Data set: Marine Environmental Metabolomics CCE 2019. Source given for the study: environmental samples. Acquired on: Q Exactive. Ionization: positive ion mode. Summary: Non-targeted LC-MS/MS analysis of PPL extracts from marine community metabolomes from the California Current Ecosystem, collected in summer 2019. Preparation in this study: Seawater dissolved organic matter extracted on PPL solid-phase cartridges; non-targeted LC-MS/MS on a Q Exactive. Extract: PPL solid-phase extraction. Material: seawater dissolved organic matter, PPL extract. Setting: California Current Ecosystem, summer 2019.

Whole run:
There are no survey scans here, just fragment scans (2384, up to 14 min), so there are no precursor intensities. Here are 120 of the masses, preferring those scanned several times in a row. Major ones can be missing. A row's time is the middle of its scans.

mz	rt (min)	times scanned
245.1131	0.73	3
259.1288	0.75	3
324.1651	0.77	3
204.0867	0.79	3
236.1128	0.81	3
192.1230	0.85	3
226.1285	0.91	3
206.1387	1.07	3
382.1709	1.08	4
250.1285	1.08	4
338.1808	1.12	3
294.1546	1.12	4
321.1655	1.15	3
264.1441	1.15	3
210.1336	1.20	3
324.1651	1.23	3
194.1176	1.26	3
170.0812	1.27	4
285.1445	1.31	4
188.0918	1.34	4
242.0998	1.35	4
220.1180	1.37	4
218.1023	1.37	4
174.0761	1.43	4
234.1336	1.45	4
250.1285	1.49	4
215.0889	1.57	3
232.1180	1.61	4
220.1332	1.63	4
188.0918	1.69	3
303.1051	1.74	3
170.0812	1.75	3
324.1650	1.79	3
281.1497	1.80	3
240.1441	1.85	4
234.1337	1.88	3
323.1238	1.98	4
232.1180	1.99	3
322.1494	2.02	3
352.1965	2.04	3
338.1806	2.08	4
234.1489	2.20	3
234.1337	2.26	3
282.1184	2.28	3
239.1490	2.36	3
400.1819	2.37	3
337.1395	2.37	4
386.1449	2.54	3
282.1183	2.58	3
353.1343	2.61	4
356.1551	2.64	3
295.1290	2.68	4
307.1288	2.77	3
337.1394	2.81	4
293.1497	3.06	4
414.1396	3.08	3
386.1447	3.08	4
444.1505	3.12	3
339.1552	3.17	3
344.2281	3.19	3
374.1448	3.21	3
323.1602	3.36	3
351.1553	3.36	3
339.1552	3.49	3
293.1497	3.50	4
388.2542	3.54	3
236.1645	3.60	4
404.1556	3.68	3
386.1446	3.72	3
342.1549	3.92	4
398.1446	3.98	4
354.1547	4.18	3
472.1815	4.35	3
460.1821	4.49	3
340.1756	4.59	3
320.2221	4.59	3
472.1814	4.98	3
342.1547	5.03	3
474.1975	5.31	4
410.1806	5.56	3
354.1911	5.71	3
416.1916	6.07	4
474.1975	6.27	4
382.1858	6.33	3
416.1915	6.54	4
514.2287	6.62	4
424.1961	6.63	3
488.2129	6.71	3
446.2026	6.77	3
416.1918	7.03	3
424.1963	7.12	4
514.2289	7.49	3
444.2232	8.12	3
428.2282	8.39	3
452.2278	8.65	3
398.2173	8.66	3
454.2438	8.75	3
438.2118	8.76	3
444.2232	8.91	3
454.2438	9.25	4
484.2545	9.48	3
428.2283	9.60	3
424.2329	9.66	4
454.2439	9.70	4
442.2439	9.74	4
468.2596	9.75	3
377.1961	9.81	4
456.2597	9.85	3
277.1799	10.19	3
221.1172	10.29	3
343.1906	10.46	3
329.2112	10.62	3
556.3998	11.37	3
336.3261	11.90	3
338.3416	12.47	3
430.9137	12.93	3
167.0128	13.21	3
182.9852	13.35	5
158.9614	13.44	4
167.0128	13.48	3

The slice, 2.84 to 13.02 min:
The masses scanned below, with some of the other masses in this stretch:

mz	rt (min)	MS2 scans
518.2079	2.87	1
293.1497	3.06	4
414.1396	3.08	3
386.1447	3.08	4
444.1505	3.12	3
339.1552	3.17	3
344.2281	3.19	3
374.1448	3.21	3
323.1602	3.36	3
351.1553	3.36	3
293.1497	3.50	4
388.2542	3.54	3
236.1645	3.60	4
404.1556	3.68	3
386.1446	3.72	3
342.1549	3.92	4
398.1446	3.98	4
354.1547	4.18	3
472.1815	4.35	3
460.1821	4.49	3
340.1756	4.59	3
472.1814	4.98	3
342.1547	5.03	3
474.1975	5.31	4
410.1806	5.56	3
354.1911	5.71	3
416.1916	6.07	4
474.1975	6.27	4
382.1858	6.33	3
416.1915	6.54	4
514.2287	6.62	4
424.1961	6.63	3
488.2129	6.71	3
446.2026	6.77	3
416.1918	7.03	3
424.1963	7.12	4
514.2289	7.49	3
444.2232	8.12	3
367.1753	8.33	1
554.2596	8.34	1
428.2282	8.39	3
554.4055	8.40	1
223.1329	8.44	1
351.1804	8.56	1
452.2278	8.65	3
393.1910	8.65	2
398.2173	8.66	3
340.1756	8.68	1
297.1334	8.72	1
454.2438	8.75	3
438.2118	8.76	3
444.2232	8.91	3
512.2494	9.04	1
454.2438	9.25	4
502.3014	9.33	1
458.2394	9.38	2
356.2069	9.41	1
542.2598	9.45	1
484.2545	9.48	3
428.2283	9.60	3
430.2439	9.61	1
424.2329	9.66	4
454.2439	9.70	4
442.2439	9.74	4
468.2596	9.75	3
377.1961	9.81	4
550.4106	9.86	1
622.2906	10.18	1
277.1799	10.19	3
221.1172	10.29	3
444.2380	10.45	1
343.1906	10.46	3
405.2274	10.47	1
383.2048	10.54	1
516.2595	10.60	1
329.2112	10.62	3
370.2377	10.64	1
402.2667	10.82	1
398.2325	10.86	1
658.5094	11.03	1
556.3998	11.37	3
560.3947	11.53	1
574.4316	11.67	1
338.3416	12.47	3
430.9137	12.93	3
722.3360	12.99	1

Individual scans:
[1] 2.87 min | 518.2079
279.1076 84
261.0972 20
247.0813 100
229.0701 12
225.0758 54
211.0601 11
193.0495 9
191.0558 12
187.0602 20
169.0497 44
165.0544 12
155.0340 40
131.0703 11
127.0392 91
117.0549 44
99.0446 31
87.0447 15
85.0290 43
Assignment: Tentative composition C19H36NO15+.
Peak assignments:
85.0290 C4H5O2+
87.0447 C4H7O2+
99.0446 C5H7O2+
117.0549 C5H9O3+
127.0392 C6H7O3+
131.0703 C6H11O3+
155.0340 C7H7O4+
165.0544 C9H9O3+
169.0497 C8H9O4+
187.0602 C8H11O5+
191.0558 C7H11O6+
193.0495 C10H9O4+
211.0601 C10H11O5+
225.0758 C11H13O5+
247.0813 C10H15O7+
261.0972 C11H17O7+
279.1076 C11H19O8+

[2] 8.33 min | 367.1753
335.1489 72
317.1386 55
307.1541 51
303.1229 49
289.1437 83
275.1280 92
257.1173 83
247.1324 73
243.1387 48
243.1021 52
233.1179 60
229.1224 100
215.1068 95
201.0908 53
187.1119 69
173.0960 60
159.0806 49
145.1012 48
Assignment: Likely formula C19H26O7 ([M+H]+, ion C19H27O7+).
Peak assignments:
145.1012 C11H13+
159.0806 C11H11O+
173.0960 C12H13O+
187.1119 C13H15O+
201.0908 C13H13O2+
215.1068 C14H15O2+
229.1224 C15H17O2+
233.1179 C14H17O3+
243.1387 C16H19O2+
257.1173 C16H17O3+
275.1280 C16H19O4+ (loss of C3H8O3)
289.1437 C17H21O4+ (loss of C2H6O3)
303.1229 C17H19O5+
307.1541 C17H23O5+ (loss of C2H4O2)
317.1386 C18H21O5+
335.1489 C18H23O6+ (loss of CH4O)

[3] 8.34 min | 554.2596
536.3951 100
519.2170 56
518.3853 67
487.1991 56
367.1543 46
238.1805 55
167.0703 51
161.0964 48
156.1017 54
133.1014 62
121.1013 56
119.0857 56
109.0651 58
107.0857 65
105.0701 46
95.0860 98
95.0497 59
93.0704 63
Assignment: Tentative composition C27H40NO11+.
Peak assignments:
93.0704 C7H9+
95.0497 C6H7O+
95.0860 C7H11+
105.0701 C8H9+
107.0857 C8H11+
109.0651 C7H9O+
119.0857 C9H11+
121.1013 C9H13+
133.1014 C10H13+
156.1017 C8H14NO2+
161.0964 C11H13O+
167.0703 C9H11O3+
238.1805 C14H24NO2+
487.1991 C26H31O9+

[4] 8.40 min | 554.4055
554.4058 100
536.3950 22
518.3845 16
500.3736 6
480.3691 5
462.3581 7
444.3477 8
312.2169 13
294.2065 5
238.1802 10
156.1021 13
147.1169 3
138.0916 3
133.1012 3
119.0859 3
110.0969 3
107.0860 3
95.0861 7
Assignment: Likely formula C31H55NO7 ([M+H]+, ion C31H56NO7+).
Peak assignments:
95.0861 C7H11+
107.0860 C8H11+
110.0969 C7H12N+
119.0859 C9H11+
133.1012 C10H13+
138.0916 C8H12NO+
147.1169 C11H15+
156.1021 C8H14NO2+
238.1802 C14H24NO2+
294.2065 C17H28NO3+
312.2169 C17H30NO4+
444.3477 C28H46NO3+
462.3581 C28H48NO4+ (loss of C3H8O3)
480.3691 C28H50NO5+ (loss of C3H6O2)
500.3736 C31H50NO4+ (loss of 3 H2O)
518.3845 C31H52NO5+ (loss of 2 H2O)
536.3950 C31H54NO6+ (loss of H2O)
554.4058 C31H56NO7+ (precursor)

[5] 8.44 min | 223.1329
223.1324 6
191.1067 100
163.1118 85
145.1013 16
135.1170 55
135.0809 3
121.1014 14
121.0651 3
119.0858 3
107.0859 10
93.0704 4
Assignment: The ion is C13H19O3+.
Peak assignments:
107.0859 C8H11+
121.1014 C9H13+
135.1170 C10H15+ (loss of C3H4O3)
145.1013 C11H13+ (loss of C2H6O3)
163.1118 C11H15O+ (loss of C2H4O2)
191.1067 C12H15O2+ (loss of CH4O)
223.1324 C13H19O3+ (precursor)

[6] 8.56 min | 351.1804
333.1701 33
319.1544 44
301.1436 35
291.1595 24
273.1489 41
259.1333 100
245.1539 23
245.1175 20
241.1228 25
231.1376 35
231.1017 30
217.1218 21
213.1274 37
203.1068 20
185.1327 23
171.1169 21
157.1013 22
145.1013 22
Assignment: Likely formula C19H26O6 ([M+H]+, ion C19H27O6+).
Peak assignments:
145.1013 C11H13+
157.1013 C12H13+
171.1169 C13H15+
185.1327 C14H17+
203.1068 C13H15O2+
213.1274 C15H17O+
231.1017 C14H15O3+
241.1228 C16H17O2+
245.1175 C15H17O3+
245.1539 C16H21O2+
259.1333 C16H19O3+ (loss of C3H8O3)
273.1489 C17H21O3+ (loss of C2H6O3)
291.1595 C17H23O4+ (loss of C2H4O2)
301.1436 C18H21O4+
319.1544 C18H23O5+ (loss of CH4O)
333.1701 C19H25O5+ (loss of H2O)

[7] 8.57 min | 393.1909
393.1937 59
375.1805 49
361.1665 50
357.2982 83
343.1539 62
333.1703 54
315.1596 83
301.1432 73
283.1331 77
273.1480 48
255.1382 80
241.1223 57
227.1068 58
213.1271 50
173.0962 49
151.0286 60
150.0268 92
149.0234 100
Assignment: The ion is C21H29O7+.
Peak assignments:
149.0234 C8H5O3+
173.0962 C12H13O+
213.1271 C15H17O+
227.1068 C15H15O2+
241.1223 C16H17O2+
255.1382 C17H19O2+
283.1331 C18H19O3+
315.1596 C19H23O4+ (loss of C2H6O3)
333.1703 C19H25O5+ (loss of C2H4O2)
343.1539 C20H23O5+
361.1665 C20H25O6+ (loss of CH4O)
375.1805 C21H27O6+ (loss of H2O)
393.1937 C21H29O7+ (precursor)

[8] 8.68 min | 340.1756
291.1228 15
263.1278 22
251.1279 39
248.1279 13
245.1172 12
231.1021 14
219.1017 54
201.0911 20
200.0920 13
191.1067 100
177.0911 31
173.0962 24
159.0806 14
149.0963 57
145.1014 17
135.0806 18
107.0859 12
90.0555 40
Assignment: The ion is C17H26NO6+.
Peak assignments:
90.0555 C3H8NO2+
107.0859 C8H11+
135.0806 C9H11O+
145.1014 C11H13+
149.0963 C10H13O+
159.0806 C11H11O+
173.0962 C12H13O+
177.0911 C11H13O2+
191.1067 C12H15O2+
200.0920 C9H14NO4+
219.1017 C13H15O3+
231.1021 C14H15O3+
245.1172 C15H17O3+
248.1279 C14H18NO3+ (loss of C3H8O3)
251.1279 C14H19O4+ (loss of C3H7NO2)
263.1278 C15H19O4+ (loss of C2H7NO2)
291.1228 C16H19O5+

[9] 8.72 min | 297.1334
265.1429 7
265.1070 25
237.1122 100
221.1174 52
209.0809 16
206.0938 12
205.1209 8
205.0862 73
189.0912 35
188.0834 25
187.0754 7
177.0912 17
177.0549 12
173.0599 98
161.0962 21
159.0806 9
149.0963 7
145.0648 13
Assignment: Likely formula C15H20O6 ([M+H]+, ion C15H21O6+).
Peak assignments:
145.0648 C10H9O+
149.0963 C10H13O+
159.0806 C11H11O+
161.0962 C11H13O+
177.0549 C10H9O3+
177.0912 C11H13O2+
187.0754 C12H11O2+
188.0834 C12H12O2+•
189.0912 C12H13O2+
205.0862 C12H13O3+ (loss of C3H8O3)
206.0938 C12H14O3+•
209.0809 C11H13O4+ (loss of C4H8O2)
221.1174 C13H17O3+ (loss of C2H4O3)
237.1122 C13H17O4+ (loss of C2H4O2)
265.1070 C14H17O5+ (loss of CH4O)

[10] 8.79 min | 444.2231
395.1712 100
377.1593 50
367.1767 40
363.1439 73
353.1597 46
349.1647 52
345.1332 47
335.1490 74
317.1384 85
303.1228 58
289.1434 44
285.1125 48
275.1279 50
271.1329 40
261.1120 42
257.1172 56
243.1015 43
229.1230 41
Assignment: Likely formula C21H30O9 ([M+NH4]+, ion C21H34NO9+).
Peak assignments:
229.1230 C15H17O2+
243.1015 C15H15O3+
317.1384 C18H21O5+
335.1490 C18H23O6+
345.1332 C19H21O6+
349.1647 C19H25O6+
353.1597 C18H25O7+ (loss of C3H9NO2)
363.1439 C19H23O7+
367.1767 C19H27O7+ (loss of C2H7NO2)
377.1593 C20H25O7+
395.1712 C20H27O8+

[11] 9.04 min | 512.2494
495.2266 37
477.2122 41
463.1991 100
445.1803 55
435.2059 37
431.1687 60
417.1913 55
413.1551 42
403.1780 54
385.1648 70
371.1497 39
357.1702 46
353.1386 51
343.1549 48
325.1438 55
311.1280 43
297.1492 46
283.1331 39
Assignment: The ion is C25H38NO10+.
Peak assignments:
385.1648 C22H25O6+
417.1913 C23H29O7+
463.1991 C24H31O9+
477.2122 C25H33O9+ (loss of H2O + NH3)

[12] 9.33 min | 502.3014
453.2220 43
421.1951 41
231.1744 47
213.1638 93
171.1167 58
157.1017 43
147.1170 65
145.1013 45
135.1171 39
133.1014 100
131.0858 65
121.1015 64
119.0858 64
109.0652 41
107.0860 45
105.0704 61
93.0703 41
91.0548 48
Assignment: The ion is C25H44NO9+.
Peak assignments:
91.0548 C7H7+
93.0703 C7H9+
105.0704 C8H9+
107.0860 C8H11+
109.0652 C7H9O+
119.0858 C9H11+
121.1015 C9H13+
131.0858 C10H11+
133.1014 C10H13+
135.1171 C10H15+
145.1013 C11H13+
147.1170 C11H15+
157.1017 C12H13+
171.1167 C13H15+
213.1638 C16H21+
231.1744 C16H23O+

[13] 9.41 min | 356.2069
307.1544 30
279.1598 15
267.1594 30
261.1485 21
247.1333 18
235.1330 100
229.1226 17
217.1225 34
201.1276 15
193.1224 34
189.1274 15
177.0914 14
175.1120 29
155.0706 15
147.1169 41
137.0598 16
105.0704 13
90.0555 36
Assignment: The ion is C18H30NO6+.
Peak assignments:
105.0704 C8H9+
137.0598 C8H9O2+
147.1169 C11H15+
155.0706 C8H11O3+
175.1120 C12H15O+
177.0914 C11H13O2+
189.1274 C13H17O+
193.1224 C12H17O2+
229.1226 C15H17O2+
235.1330 C14H19O3+
247.1333 C15H19O3+
261.1485 C16H21O3+
267.1594 C15H23O4+ (loss of C3H7NO2)
279.1598 C16H23O4+ (loss of C2H7NO2)
307.1544 C17H23O5+

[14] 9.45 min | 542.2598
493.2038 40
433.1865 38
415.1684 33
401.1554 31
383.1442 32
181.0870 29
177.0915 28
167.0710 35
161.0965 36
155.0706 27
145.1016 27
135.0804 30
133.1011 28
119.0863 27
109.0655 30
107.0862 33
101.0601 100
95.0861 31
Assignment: The ion is C26H40NO11+.
Peak assignments:
95.0861 C7H11+
101.0601 C5H9O2+
107.0862 C8H11+
109.0655 C7H9O+
119.0863 C9H11+
133.1011 C10H13+
135.0804 C9H11O+
145.1016 C11H13+
155.0706 C8H11O3+
161.0965 C11H13O+
167.0710 C9H11O3+
177.0915 C11H13O2+
181.0870 C10H13O3+
433.1865 C23H29O8+

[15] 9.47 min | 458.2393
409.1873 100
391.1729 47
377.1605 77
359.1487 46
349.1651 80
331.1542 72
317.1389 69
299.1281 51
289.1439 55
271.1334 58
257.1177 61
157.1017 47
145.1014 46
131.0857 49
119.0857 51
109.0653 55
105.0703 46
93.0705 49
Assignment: Likely formula C22H32O9 ([M+NH4]+, ion C22H36NO9+).
Peak assignments:
93.0705 C7H9+
105.0703 C8H9+
109.0653 C7H9O+
119.0857 C9H11+
131.0857 C10H11+
145.1014 C11H13+
157.1017 C12H13+
331.1542 C19H23O5+
349.1651 C19H25O6+
377.1605 C20H25O7+
409.1873 C21H29O8+

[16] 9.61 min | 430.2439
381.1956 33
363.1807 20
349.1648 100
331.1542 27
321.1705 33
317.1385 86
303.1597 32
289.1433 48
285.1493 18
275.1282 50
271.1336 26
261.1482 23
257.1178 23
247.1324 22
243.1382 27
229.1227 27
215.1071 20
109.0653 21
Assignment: Likely formula C21H32O8 ([M+NH4]+, ion C21H36NO8+).
Peak assignments:
109.0653 C7H9O+
215.1071 C14H15O2+
229.1227 C15H17O2+
285.1493 C18H21O3+
303.1597 C18H23O4+
317.1385 C18H21O5+
321.1705 C18H25O5+
331.1542 C19H23O5+
349.1648 C19H25O6+
363.1807 C20H27O6+

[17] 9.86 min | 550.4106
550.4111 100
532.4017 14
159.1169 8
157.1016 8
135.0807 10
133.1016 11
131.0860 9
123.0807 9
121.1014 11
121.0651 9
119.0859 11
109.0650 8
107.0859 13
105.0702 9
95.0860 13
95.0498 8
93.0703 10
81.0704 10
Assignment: The ion is C32H56NO6+.
Peak assignments:
81.0704 C6H9+
93.0703 C7H9+
95.0498 C6H7O+
95.0860 C7H11+
105.0702 C8H9+
107.0859 C8H11+
109.0650 C7H9O+
119.0859 C9H11+
121.0651 C8H9O+
121.1014 C9H13+
123.0807 C8H11O+
131.0860 C10H11+
133.1016 C10H13+
135.0807 C9H11O+
157.1016 C12H13+
159.1169 C12H15+
532.4017 C32H54NO5+ (loss of H2O)
550.4111 C32H56NO6+ (precursor)

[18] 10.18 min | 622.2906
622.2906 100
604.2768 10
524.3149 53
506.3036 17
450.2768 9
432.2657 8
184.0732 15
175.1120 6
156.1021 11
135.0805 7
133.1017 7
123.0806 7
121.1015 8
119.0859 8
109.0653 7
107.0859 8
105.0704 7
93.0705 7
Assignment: Best formula C28H49NO10P2 as [M+H]+; not identified further.
Peak assignments:
93.0705 C7H9+
105.0704 C8H9+
107.0859 C8H11+
109.0653 C7H9O+
119.0859 C9H11+
121.1015 C9H13+
123.0806 C8H11O+
133.1017 C10H13+
135.0805 C9H11O+
156.1021 C8H14NO2+
175.1120 C12H15O+
184.0732 C5H15NO4P+
432.2657 C18H44NO6P2+
524.3149 C28H47NO6P+ (loss of H3PO4)
622.2906 C28H50NO10P2+ (precursor)

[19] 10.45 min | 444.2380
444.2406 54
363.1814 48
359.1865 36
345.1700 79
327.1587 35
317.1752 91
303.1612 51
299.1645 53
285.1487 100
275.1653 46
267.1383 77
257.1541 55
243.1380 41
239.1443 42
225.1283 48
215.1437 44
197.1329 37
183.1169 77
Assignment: The ion is C25H34NO6+.
Peak assignments:
183.1169 C14H15+
197.1329 C15H17+
215.1437 C15H19O+
225.1283 C16H17O+
239.1443 C17H19O+
243.1380 C16H19O2+
257.1541 C17H21O2+
267.1383 C18H19O2+
275.1653 C17H23O3+
285.1487 C18H21O3+
299.1645 C19H23O3+
317.1752 C19H25O4+
345.1700 C20H25O5+ (loss of C5H9NO)
359.1865 C21H27O5+ (loss of C4H7NO)
363.1814 C20H27O6+ (loss of C5H7N)
444.2406 C25H34NO6+ (precursor)

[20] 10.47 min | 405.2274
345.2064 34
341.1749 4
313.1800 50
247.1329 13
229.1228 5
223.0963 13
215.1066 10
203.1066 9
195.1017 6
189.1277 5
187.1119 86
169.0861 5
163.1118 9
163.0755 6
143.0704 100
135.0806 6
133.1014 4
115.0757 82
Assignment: The ion is C23H33O6+.
Peak assignments:
115.0757 C6H11O2+
133.1014 C10H13+
135.0806 C9H11O+
143.0704 C7H11O3+
163.0755 C10H11O2+
163.1118 C11H15O+
169.0861 C9H13O3+
187.1119 C13H15O+
189.1277 C13H17O+
195.1017 C11H15O3+
203.1066 C13H15O2+
215.1066 C14H15O2+
223.0963 C12H15O4+
229.1228 C15H17O2+
247.1329 C15H19O3+
313.1800 C20H25O3+ (loss of C3H8O3)
341.1749 C21H25O4+
345.2064 C21H29O4+ (loss of C2H4O2)

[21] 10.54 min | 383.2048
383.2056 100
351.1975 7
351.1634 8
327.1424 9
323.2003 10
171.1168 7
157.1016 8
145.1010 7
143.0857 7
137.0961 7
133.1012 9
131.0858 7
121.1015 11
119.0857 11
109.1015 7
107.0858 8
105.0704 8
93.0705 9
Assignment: Tributyl citrate, CCCCOC(=O)CC(O)(CC(=O)OCCCC)C(=O)OCCCC or a close isomer (C18H32O7, [M+Na]+). Likely class: Carboxylic acids and derivatives. Another ion of the same compound would help confirm this.
Peak assignments:
93.0705 C7H9+
105.0704 C8H9+
107.0858 C8H11+
109.1015 C8H13+
119.0857 C9H11+
121.1015 C9H13+
131.0858 C10H11+
133.1012 C10H13+
137.0961 C9H13O+
143.0857 C11H11+
145.1010 C11H13+
157.1016 C12H13+
171.1168 C13H15+
327.1424 C14H24NaO7+ (loss of C4H8)
383.2056 C18H32NaO7+ (precursor)

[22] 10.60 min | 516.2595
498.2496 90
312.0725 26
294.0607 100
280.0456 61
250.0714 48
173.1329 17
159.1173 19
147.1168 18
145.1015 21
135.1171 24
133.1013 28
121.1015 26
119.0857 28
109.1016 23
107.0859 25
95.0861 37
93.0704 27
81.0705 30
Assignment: The ion is C28H38NO8+.
Peak assignments:
81.0705 C6H9+
93.0704 C7H9+
95.0861 C7H11+
107.0859 C8H11+
109.1016 C8H13+
119.0857 C9H11+
121.1015 C9H13+
133.1013 C10H13+
135.1171 C10H15+
145.1015 C11H13+
147.1168 C11H15+
159.1173 C12H15+
173.1329 C13H17+
250.0714 C12H12NO5+
280.0456 C12H10NO7+
294.0607 C13H12NO7+
312.0725 C13H14NO8+
498.2496 C28H36NO7+ (loss of H2O)

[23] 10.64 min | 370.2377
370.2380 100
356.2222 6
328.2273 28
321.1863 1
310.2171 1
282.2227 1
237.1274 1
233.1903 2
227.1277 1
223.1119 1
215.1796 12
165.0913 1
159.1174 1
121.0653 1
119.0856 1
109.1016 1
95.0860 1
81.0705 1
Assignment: The ion is C23H32NO3+.
Peak assignments:
215.1796 C16H23+
233.1903 C16H25O+
310.2171 C21H28NO+ (loss of C2H4O2)
328.2273 C21H30NO2+ (loss of C2H2O)
356.2222 C22H30NO3+ (loss of CH2)
370.2380 C23H32NO3+ (precursor)

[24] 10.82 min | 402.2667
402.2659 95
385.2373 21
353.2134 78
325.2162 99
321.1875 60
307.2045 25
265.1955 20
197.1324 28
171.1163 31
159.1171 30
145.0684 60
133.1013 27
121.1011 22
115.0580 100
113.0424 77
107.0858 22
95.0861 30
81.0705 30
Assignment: Small ions: 159.1171 C12H15+, 133.1013 C10H13+, 121.1011 C9H13+, 107.0858 C8H11+, 95.0861 C7H11+, 81.0705 C6H9+. No formula scored well. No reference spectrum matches.

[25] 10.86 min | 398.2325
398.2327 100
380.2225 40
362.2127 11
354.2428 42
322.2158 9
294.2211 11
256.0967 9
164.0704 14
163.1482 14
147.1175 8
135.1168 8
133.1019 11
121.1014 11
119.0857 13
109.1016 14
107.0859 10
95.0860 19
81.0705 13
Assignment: The ion is C24H32NO4+.
Peak assignments:
81.0705 C6H9+
95.0860 C7H11+
107.0859 C8H11+
109.1016 C8H13+
119.0857 C9H11+
121.1014 C9H13+
133.1019 C10H13+
135.1168 C10H15+
147.1175 C11H15+
163.1482 C12H19+
164.0704 C9H10NO2+
256.0967 C15H14NO3+
354.2428 C23H32NO2+ (loss of CO2)
362.2127 C24H28NO2+ (loss of 2 H2O)
380.2225 C24H30NO3+ (loss of H2O)
398.2327 C24H32NO4+ (precursor)

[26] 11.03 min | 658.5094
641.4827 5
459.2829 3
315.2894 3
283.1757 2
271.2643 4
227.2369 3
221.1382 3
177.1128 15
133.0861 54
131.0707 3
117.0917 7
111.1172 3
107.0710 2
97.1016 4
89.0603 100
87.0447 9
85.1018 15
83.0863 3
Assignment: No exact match. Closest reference: Polidocanol, CCCCCCCCCCCCOCCOCCOCCOCCOCCOCCOCCOCCOCCO ([M+NH4]+ 600.4681), shifted by +58.0419 (+C3H6O). 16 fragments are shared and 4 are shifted. Ion C33H72NO11+, neutral C33H68O11. The scaffold is a hypothesis.
Peak assignments:
83.0863 C6H11+
85.1018 C6H13+
87.0447 C4H7O2+
89.0603 C4H9O2+
97.1016 C7H13+
107.0710 C4H11O3+
111.1172 C8H15+
117.0917 C6H13O2+
131.0707 C6H11O3+
133.0861 C6H13O3+
177.1128 C8H17O4+
221.1382 C10H21O5+
227.2369 C15H31O+
271.2643 C17H35O2+
283.1757 C12H27O7+
315.2894 C19H39O3+

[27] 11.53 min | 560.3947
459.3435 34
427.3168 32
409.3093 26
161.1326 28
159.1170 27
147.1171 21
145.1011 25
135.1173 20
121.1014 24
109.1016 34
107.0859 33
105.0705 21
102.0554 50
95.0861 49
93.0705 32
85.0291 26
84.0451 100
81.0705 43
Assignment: The ion is C33H54NO6+.
Peak assignments:
81.0705 C6H9+
84.0451 C4H6NO+
85.0291 C4H5O2+
93.0705 C7H9+
95.0861 C7H11+
102.0554 C4H8NO2+
105.0705 C8H9+
107.0859 C8H11+
109.1016 C8H13+
121.1014 C9H13+
135.1173 C10H15+
145.1011 C11H13+
147.1171 C11H15+
159.1170 C12H15+
161.1326 C12H17+

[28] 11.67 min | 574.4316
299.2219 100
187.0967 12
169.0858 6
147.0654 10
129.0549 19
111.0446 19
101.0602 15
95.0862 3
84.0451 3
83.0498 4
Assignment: Likely formula C31H56O8 ([M+NH4]+, ion C31H60NO8+).
Peak assignments:
101.0602 C5H9O2+
111.0446 C6H7O2+
129.0549 C6H9O3+
147.0654 C6H11O4+
169.0858 C9H13O3+
187.0967 C9H15O4+
299.2219 C17H31O4+

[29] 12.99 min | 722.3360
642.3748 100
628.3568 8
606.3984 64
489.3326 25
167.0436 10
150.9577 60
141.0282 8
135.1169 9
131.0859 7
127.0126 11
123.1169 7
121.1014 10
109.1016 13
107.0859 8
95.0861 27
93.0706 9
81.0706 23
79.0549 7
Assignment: Small ions: 135.1169 C10H15+, 131.0859 C10H11+, 123.1169 C9H15+, 121.1014 C9H13+, 109.1016 C8H13+, 107.0859 C8H11+, 95.0861 C7H11+, 93.0706 C7H9+, 81.0706 C6H9+, 79.0549 C6H7+. No formula scored well. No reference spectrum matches.

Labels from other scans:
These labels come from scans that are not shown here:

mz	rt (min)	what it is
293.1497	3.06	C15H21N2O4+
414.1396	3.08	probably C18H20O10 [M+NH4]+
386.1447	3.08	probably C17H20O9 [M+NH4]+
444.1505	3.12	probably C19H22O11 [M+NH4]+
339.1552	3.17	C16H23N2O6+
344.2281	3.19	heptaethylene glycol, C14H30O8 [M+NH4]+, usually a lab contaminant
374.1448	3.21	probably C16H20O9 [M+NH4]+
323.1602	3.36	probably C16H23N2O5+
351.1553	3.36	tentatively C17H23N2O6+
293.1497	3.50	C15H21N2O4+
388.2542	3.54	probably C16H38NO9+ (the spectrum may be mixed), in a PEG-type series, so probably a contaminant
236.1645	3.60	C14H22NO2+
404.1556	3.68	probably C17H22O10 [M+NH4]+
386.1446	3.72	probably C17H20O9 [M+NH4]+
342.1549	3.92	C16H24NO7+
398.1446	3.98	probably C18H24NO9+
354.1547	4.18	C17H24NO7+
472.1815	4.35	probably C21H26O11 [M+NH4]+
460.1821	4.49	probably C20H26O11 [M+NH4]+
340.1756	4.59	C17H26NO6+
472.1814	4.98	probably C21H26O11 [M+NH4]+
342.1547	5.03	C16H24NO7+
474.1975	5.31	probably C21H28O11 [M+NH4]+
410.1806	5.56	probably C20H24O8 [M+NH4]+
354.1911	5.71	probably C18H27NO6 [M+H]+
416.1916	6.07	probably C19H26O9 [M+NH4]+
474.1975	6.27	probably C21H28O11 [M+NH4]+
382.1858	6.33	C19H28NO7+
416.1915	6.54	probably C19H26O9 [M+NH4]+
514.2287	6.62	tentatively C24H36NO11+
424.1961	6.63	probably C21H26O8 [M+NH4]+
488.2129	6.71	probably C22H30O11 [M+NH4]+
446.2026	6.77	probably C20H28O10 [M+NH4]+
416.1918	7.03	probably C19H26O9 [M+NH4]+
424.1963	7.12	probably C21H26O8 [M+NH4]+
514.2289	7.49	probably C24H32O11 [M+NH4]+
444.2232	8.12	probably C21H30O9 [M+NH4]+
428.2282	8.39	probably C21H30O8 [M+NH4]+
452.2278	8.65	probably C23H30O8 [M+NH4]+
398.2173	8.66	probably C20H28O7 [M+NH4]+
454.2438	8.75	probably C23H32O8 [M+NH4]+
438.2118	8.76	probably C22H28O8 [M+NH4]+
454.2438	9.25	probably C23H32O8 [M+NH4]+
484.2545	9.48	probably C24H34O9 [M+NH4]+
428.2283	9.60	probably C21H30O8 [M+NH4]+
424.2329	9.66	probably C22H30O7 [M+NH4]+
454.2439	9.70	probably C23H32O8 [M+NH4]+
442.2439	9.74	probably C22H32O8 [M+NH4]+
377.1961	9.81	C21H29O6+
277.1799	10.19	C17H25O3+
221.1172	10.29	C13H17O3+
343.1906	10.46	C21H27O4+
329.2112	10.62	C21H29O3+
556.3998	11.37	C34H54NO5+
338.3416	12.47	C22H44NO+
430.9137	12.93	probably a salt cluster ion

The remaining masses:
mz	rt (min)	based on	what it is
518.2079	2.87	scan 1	tentatively C19H36NO15+
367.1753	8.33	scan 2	probably C19H26O7 [M+H]+
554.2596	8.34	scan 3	tentatively C27H40NO11+
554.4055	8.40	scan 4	probably C31H55NO7 [M+H]+
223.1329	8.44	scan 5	C13H19O3+
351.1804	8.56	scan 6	probably C19H26O6 [M+H]+
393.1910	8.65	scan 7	C21H29O7+
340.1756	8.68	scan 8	C17H26NO6+
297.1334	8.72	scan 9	probably C15H20O6 [M+H]+
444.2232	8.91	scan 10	probably C21H30O9 [M+NH4]+
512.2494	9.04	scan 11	C25H38NO10+
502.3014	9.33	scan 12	C25H44NO9+
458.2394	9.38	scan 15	probably C22H32O9 [M+NH4]+
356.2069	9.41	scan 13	C18H30NO6+
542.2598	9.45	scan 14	C26H40NO11+
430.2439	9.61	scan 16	probably C21H32O8 [M+NH4]+
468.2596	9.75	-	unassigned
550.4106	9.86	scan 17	C32H56NO6+
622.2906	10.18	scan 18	probably C28H49NO10P2 [M+H]+
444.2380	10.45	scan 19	C25H34NO6+
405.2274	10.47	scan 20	C23H33O6+
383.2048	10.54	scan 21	likely Tributyl citrate or an isomer, C18H32O7 [M+Na]+, usually a lab contaminant
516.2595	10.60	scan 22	C28H38NO8+
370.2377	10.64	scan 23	C23H32NO3+
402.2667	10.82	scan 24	unassigned
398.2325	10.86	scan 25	C24H32NO4+
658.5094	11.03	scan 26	probably C33H68O11 [M+NH4]+
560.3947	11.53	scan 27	C33H54NO6+
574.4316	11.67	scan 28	probably C31H56O8 [M+NH4]+
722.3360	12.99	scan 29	unassigned